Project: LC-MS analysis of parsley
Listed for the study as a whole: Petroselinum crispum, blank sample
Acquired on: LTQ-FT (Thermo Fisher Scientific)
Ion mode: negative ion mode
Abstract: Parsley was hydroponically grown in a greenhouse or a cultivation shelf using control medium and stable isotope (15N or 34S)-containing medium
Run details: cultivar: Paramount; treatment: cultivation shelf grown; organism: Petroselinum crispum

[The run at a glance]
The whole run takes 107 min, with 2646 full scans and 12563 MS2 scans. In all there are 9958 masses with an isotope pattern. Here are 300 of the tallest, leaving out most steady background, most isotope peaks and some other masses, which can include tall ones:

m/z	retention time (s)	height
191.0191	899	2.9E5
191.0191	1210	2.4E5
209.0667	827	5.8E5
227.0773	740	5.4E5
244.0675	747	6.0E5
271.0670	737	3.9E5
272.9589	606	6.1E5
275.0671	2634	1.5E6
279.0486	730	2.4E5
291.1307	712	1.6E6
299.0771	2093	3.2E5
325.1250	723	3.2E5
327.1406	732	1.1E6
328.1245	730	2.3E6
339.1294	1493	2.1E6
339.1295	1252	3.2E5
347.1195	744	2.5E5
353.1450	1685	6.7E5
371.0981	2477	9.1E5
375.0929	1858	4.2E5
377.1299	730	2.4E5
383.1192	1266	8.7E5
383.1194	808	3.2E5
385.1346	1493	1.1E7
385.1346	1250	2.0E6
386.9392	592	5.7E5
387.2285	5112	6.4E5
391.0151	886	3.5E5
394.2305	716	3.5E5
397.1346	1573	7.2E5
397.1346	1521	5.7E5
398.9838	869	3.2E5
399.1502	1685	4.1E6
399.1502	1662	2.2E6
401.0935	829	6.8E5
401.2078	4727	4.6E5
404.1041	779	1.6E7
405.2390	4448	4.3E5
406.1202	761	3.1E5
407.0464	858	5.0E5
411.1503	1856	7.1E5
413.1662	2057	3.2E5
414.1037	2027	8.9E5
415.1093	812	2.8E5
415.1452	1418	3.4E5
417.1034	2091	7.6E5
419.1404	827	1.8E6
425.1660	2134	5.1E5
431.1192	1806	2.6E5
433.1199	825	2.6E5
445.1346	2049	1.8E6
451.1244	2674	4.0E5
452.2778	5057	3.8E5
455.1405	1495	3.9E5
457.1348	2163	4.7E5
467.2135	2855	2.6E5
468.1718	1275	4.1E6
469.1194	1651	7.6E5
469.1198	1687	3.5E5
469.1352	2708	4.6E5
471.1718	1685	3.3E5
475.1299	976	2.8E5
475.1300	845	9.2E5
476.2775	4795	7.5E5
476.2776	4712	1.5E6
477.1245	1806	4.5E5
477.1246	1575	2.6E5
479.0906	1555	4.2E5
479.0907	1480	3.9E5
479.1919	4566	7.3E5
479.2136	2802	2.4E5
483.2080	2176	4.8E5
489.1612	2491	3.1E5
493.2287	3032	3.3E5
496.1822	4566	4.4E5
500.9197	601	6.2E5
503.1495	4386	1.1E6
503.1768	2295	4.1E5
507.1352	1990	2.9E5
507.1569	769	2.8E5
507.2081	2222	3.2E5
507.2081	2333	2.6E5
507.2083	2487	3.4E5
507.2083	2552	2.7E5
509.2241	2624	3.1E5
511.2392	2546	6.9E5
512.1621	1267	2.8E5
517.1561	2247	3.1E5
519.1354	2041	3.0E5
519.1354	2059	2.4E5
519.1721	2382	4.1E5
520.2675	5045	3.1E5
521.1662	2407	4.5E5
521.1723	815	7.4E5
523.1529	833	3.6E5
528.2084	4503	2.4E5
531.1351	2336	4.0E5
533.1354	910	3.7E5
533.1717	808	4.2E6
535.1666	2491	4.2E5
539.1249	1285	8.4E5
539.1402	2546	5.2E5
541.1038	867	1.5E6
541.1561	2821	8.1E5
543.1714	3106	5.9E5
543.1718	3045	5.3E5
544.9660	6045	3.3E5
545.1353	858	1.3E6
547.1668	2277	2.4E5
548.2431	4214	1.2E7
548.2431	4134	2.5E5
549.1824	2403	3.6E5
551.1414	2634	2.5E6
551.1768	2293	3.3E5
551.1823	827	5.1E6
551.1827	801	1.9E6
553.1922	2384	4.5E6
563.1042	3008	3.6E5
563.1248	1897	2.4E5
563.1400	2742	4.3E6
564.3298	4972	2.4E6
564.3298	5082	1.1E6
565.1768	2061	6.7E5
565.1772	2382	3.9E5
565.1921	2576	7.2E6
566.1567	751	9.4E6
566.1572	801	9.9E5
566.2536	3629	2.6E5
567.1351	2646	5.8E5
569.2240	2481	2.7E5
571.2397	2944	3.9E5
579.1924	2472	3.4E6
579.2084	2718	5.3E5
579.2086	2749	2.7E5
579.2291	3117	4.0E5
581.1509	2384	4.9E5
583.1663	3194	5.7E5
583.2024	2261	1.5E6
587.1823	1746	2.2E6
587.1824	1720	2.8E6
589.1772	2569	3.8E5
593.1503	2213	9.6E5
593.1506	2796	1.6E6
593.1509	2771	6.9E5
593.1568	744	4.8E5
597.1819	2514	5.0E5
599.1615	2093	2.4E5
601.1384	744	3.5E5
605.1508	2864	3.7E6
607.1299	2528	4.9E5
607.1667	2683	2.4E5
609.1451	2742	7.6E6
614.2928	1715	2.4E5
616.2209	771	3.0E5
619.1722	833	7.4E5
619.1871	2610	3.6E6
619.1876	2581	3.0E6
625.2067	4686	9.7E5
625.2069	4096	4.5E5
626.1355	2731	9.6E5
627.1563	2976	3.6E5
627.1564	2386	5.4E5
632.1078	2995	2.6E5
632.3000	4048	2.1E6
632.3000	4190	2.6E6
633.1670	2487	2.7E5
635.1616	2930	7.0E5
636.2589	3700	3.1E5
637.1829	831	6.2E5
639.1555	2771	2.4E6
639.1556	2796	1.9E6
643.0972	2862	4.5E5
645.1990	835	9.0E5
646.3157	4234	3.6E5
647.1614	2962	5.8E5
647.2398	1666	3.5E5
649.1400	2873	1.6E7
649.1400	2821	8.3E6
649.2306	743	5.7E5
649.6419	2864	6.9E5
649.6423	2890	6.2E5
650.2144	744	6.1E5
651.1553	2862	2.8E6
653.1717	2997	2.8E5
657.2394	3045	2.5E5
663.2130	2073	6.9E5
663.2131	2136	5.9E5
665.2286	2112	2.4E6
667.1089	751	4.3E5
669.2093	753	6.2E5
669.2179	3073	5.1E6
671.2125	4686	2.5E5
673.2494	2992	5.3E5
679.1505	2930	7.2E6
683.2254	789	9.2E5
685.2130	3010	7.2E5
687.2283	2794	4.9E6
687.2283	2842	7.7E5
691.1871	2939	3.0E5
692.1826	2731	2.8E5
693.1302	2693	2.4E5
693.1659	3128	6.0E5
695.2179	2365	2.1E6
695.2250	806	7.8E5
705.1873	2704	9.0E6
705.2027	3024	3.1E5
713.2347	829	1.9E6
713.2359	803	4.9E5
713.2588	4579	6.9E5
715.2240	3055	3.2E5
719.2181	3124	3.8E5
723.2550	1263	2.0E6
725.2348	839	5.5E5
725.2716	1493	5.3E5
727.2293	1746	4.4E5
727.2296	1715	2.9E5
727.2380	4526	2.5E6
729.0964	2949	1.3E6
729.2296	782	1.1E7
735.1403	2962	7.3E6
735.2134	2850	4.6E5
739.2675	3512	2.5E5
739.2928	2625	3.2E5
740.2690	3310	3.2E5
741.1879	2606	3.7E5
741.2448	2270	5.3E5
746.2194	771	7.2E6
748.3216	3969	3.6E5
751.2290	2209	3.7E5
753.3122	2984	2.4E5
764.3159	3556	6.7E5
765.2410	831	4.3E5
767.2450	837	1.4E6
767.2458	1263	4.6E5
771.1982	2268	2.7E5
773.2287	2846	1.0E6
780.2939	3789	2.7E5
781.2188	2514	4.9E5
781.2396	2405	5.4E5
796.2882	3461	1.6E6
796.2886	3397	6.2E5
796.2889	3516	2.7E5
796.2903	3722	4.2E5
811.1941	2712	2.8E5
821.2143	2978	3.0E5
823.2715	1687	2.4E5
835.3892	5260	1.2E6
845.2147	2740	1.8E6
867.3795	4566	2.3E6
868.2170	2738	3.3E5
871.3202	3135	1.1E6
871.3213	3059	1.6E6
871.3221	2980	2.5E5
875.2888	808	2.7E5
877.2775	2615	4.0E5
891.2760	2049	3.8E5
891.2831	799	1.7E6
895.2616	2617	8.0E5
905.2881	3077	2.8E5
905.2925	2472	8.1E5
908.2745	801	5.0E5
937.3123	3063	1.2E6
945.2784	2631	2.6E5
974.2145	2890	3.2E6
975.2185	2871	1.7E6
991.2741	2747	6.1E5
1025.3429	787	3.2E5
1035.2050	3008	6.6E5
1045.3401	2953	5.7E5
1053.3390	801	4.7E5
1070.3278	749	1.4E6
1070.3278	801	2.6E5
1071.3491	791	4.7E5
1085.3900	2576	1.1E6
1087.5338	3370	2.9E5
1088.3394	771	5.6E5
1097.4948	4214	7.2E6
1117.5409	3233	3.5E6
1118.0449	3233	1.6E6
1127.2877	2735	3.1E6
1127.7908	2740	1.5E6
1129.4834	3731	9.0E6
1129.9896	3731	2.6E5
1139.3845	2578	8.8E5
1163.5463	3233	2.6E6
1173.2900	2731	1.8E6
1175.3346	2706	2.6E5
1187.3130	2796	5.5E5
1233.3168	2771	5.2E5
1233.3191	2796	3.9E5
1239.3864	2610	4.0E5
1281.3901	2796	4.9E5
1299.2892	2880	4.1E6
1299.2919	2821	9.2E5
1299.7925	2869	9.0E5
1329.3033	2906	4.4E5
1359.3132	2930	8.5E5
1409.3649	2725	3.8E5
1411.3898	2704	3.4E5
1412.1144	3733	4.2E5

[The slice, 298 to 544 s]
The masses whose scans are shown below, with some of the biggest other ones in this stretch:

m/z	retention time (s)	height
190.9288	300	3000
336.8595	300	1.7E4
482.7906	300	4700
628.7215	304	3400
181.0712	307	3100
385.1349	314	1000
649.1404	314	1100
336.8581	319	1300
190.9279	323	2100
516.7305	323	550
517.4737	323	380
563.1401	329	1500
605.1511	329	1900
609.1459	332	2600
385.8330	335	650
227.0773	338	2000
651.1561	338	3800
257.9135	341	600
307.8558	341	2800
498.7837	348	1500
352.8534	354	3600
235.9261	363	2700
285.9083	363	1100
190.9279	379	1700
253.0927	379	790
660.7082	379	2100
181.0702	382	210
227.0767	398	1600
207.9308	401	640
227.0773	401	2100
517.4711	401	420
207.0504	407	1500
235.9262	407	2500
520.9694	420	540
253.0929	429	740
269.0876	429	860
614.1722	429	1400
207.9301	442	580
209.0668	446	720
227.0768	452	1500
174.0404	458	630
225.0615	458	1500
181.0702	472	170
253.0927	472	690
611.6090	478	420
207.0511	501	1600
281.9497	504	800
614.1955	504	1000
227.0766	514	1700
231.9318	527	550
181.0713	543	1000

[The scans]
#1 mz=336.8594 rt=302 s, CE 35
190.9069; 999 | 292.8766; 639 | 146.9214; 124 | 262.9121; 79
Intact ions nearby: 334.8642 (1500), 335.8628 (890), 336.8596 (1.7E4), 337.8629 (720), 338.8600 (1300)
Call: Reads as inorganic or metal-containing ion.

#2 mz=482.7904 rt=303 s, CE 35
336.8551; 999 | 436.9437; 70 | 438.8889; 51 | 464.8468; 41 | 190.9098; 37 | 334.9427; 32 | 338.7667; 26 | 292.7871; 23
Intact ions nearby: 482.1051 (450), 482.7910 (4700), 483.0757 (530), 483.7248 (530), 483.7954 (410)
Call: Reads as inorganic or metal-containing ion.

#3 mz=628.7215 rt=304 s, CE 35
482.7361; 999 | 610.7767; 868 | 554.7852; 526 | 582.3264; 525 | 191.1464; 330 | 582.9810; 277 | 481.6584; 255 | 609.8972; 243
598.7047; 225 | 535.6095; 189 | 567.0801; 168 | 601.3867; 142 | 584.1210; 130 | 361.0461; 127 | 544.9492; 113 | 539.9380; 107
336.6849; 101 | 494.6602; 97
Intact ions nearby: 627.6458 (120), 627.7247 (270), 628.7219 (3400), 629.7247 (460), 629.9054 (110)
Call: Reads as inorganic or metal-containing ion.

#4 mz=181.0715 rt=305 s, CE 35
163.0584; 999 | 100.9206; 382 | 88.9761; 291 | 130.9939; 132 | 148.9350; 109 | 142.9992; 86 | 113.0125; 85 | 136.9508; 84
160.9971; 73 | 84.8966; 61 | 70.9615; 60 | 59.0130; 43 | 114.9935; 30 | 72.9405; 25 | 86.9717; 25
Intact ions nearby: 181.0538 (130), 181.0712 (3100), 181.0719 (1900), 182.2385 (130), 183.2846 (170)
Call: Ion formula probably C6H13O6-.

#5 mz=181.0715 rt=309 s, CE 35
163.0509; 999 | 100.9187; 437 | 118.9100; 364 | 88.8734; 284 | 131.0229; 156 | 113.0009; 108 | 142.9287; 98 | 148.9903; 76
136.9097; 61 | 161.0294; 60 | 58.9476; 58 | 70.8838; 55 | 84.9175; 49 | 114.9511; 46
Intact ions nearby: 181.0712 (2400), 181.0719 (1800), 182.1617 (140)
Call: Ion formula probably C6H13O6-. Much of the strong signal is not assigned to this ion.

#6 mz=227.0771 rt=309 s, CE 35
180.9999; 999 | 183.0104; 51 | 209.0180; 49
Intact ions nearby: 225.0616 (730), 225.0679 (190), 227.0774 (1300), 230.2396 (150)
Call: The ion is C7H15O8-. This scan alone may not settle the call. Much of the strong signal is not assigned to this ion.

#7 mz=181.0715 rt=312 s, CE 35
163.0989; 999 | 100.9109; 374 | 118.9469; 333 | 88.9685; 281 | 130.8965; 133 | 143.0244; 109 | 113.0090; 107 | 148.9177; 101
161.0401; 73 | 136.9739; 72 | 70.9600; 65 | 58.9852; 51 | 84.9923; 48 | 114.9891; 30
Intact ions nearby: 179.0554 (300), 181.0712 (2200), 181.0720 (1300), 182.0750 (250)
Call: Ion formula probably C6H13O6-. This scan alone may not settle the call. Much of the strong signal is not assigned to this ion.

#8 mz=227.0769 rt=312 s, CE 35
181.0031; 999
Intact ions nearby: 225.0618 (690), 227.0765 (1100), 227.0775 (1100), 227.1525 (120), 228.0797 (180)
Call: The ion is C7H15O8-. This scan alone may not settle the call. Much of the strong signal is not assigned to this ion. The spectrum may be mixed.

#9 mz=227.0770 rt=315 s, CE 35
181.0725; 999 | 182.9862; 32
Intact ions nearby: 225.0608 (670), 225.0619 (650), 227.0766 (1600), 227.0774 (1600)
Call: The ion is C7H15O8-.
Peak formulas, by exact mass:
- m/z 181.0725 C6H13O6- (CH2O2 lost)

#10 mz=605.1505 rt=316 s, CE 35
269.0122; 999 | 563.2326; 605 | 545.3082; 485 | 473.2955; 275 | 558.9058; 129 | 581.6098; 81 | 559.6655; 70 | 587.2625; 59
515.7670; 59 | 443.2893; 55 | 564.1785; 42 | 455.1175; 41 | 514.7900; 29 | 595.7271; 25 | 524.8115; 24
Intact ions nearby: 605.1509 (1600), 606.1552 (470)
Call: Ion formula probably C28H29O15-. Much of the strong signal is not assigned to this ion.

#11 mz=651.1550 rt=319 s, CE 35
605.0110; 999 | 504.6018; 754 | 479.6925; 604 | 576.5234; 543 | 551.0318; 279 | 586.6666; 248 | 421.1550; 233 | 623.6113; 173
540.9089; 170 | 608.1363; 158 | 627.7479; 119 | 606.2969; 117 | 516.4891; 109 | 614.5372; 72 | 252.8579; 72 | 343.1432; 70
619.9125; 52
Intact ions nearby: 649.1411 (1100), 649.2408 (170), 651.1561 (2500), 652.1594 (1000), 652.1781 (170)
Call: Ion formula probably C29H31O17-. This ion alone may not settle the call. Much of the strong signal is not assigned to this ion.

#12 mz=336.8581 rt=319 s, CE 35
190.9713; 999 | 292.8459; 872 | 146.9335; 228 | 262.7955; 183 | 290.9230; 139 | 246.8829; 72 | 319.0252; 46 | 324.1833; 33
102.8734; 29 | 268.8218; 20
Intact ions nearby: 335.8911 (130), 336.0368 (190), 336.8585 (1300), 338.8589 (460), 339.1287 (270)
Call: Reads as inorganic or metal-containing ion.

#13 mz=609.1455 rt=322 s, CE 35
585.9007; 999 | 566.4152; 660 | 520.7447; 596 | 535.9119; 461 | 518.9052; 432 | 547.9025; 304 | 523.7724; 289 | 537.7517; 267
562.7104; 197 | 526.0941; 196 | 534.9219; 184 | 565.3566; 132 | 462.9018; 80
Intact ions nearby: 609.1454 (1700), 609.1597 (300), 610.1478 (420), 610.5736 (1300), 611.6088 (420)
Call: The ion is C27H29O16-. Much of the strong signal is not assigned to this ion.

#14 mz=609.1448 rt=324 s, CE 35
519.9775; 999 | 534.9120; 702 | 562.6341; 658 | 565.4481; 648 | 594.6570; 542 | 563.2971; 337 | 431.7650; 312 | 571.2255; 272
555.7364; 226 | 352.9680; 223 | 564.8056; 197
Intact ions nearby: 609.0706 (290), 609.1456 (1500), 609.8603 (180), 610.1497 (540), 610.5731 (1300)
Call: Ion formula probably C27H29O16-. Much of the strong signal is not assigned to this ion.

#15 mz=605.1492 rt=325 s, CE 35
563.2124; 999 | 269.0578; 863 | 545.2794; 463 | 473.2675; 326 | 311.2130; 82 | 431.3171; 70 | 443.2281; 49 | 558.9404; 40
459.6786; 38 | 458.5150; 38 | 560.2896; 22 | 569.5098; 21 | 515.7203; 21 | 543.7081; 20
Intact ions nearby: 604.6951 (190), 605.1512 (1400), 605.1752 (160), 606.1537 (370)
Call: Ion formula probably C28H29O15-. This scan alone may not settle the call. Much of the strong signal is not assigned to this ion.

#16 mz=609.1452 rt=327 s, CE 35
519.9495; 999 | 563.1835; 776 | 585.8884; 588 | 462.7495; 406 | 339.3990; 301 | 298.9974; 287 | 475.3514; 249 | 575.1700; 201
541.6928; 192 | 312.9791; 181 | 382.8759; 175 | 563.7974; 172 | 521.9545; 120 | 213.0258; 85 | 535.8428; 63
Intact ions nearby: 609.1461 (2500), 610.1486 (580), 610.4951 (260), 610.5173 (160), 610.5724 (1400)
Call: Ion formula probably C27H29O16-. Much of the strong signal is not assigned to this ion.

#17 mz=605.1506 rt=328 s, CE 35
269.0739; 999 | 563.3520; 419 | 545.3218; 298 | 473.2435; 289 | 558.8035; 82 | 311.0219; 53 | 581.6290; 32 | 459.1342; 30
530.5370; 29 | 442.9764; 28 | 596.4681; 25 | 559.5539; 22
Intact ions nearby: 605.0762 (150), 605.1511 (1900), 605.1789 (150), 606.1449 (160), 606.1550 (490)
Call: Ion formula probably C28H29O15-. This scan alone may not settle the call. Much of the strong signal is not assigned to this ion.

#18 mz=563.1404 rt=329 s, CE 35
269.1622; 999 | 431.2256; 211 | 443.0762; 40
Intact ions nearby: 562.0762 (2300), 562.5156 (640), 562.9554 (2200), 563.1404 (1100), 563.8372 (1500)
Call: Ion formula probably C26H27O14-. This ion alone may not settle the call. The spectrum may be mixed.

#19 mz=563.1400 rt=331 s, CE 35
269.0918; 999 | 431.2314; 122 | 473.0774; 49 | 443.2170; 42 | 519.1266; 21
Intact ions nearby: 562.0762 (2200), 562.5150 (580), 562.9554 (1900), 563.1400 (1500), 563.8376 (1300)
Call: Ion formula probably C26H27O14-. This ion alone may not settle the call. Much of the strong signal is not assigned to this ion. The spectrum may be mixed.

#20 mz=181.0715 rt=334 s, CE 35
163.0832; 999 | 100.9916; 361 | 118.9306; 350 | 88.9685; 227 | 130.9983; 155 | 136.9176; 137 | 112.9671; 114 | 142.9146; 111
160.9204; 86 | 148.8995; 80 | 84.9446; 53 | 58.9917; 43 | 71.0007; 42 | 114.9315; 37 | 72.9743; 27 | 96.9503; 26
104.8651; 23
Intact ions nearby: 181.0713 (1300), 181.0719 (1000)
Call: The ion is C6H13O6-. This scan alone may not settle the call. Much of the strong signal is not assigned to this ion.

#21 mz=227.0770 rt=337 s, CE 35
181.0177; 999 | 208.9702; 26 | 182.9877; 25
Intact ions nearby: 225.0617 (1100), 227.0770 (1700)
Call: The ion is C7H15O8-. This scan alone may not settle the call. Much of the strong signal is not assigned to this ion.

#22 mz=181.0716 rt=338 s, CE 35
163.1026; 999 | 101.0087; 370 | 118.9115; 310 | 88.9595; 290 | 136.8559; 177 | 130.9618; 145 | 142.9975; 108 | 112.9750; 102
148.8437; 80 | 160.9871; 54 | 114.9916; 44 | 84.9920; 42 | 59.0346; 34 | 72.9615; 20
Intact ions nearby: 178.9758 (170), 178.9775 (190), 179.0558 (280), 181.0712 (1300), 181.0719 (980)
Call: Ion formula probably C6H13O6-. This ion alone may not settle the call. Much of the strong signal is not assigned to this ion.

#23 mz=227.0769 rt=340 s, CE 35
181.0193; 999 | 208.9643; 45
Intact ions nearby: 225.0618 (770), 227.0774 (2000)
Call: The ion is C7H15O8-. This scan alone may not settle the call. Much of the strong signal is not assigned to this ion.

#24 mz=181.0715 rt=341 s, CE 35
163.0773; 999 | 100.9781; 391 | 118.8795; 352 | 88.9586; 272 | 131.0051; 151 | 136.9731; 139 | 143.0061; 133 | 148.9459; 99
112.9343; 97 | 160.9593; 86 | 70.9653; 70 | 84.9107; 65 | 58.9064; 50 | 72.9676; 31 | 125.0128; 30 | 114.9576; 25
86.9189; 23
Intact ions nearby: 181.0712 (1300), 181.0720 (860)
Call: Ion formula probably C6H13O6-. This ion alone may not settle the call. Much of the strong signal is not assigned to this ion.

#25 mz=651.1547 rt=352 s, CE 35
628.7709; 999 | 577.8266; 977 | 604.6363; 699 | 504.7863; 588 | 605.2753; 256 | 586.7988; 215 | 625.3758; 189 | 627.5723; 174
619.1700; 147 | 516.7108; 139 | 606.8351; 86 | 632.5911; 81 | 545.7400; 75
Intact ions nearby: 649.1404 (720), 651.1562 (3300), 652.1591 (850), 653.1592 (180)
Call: Ion formula probably C29H31O17-. This ion alone may not settle the call. Much of the strong signal is not assigned to this ion.

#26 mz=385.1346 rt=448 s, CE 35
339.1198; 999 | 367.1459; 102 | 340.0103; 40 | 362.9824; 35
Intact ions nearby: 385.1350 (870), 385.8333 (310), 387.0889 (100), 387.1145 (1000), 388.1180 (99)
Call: Ion formula probably C14H25O12-. This scan alone may not settle the call. Much of the strong signal is not assigned to this ion.

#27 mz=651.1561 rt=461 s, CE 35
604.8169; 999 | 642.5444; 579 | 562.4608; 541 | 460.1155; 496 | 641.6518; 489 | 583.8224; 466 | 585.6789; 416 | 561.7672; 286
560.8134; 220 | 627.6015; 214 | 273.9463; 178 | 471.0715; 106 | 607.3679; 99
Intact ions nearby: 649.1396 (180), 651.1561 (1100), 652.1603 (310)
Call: Ion formula probably C29H31O17-. Much of the strong signal is not assigned to this ion.

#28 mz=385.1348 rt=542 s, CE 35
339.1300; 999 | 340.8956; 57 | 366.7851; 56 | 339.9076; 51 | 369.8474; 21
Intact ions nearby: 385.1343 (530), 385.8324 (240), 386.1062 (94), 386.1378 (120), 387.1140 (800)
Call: Ion formula probably C14H25O12-.
Peak formulas, by exact mass:
- m/z 339.1300 C13H23O10- (CH2O2 lost)

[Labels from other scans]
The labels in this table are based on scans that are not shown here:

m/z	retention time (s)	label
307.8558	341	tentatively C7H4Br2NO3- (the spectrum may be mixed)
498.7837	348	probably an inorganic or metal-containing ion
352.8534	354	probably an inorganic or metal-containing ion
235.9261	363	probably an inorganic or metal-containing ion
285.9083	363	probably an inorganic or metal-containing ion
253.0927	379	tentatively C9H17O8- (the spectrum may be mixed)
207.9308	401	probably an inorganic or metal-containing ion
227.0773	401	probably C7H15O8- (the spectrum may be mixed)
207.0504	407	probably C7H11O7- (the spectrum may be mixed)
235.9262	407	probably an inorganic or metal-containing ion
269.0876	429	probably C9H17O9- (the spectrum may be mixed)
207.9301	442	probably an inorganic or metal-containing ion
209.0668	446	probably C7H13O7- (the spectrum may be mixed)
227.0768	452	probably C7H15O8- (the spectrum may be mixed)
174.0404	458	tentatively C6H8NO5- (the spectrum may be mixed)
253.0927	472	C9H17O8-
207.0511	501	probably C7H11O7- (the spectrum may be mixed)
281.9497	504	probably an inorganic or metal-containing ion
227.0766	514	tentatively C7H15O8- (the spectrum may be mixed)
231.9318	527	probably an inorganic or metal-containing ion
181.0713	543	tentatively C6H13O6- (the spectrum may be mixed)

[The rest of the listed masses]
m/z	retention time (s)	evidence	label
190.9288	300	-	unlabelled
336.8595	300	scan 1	probably an inorganic or metal-containing ion
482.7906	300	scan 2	probably an inorganic or metal-containing ion
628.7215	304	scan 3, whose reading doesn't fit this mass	unlabelled
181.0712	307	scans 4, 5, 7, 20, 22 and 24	tentatively C6H13O6-
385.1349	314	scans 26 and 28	tentatively C14H25O12- (the spectrum may be mixed)
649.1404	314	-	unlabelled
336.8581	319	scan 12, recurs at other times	probably an inorganic or metal-containing ion (perhaps background, or a peak's tail)
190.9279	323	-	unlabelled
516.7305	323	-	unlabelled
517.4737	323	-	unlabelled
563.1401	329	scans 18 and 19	tentatively C26H27O14- (the spectrum may be mixed)
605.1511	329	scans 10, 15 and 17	tentatively C28H29O15- (the spectrum may be mixed)
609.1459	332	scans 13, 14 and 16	probably C27H29O16- (the spectrum may be mixed)
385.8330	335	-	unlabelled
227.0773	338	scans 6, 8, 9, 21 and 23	probably C7H15O8- (the spectrum may be mixed)
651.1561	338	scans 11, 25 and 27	tentatively C29H31O17- (the spectrum may be mixed)
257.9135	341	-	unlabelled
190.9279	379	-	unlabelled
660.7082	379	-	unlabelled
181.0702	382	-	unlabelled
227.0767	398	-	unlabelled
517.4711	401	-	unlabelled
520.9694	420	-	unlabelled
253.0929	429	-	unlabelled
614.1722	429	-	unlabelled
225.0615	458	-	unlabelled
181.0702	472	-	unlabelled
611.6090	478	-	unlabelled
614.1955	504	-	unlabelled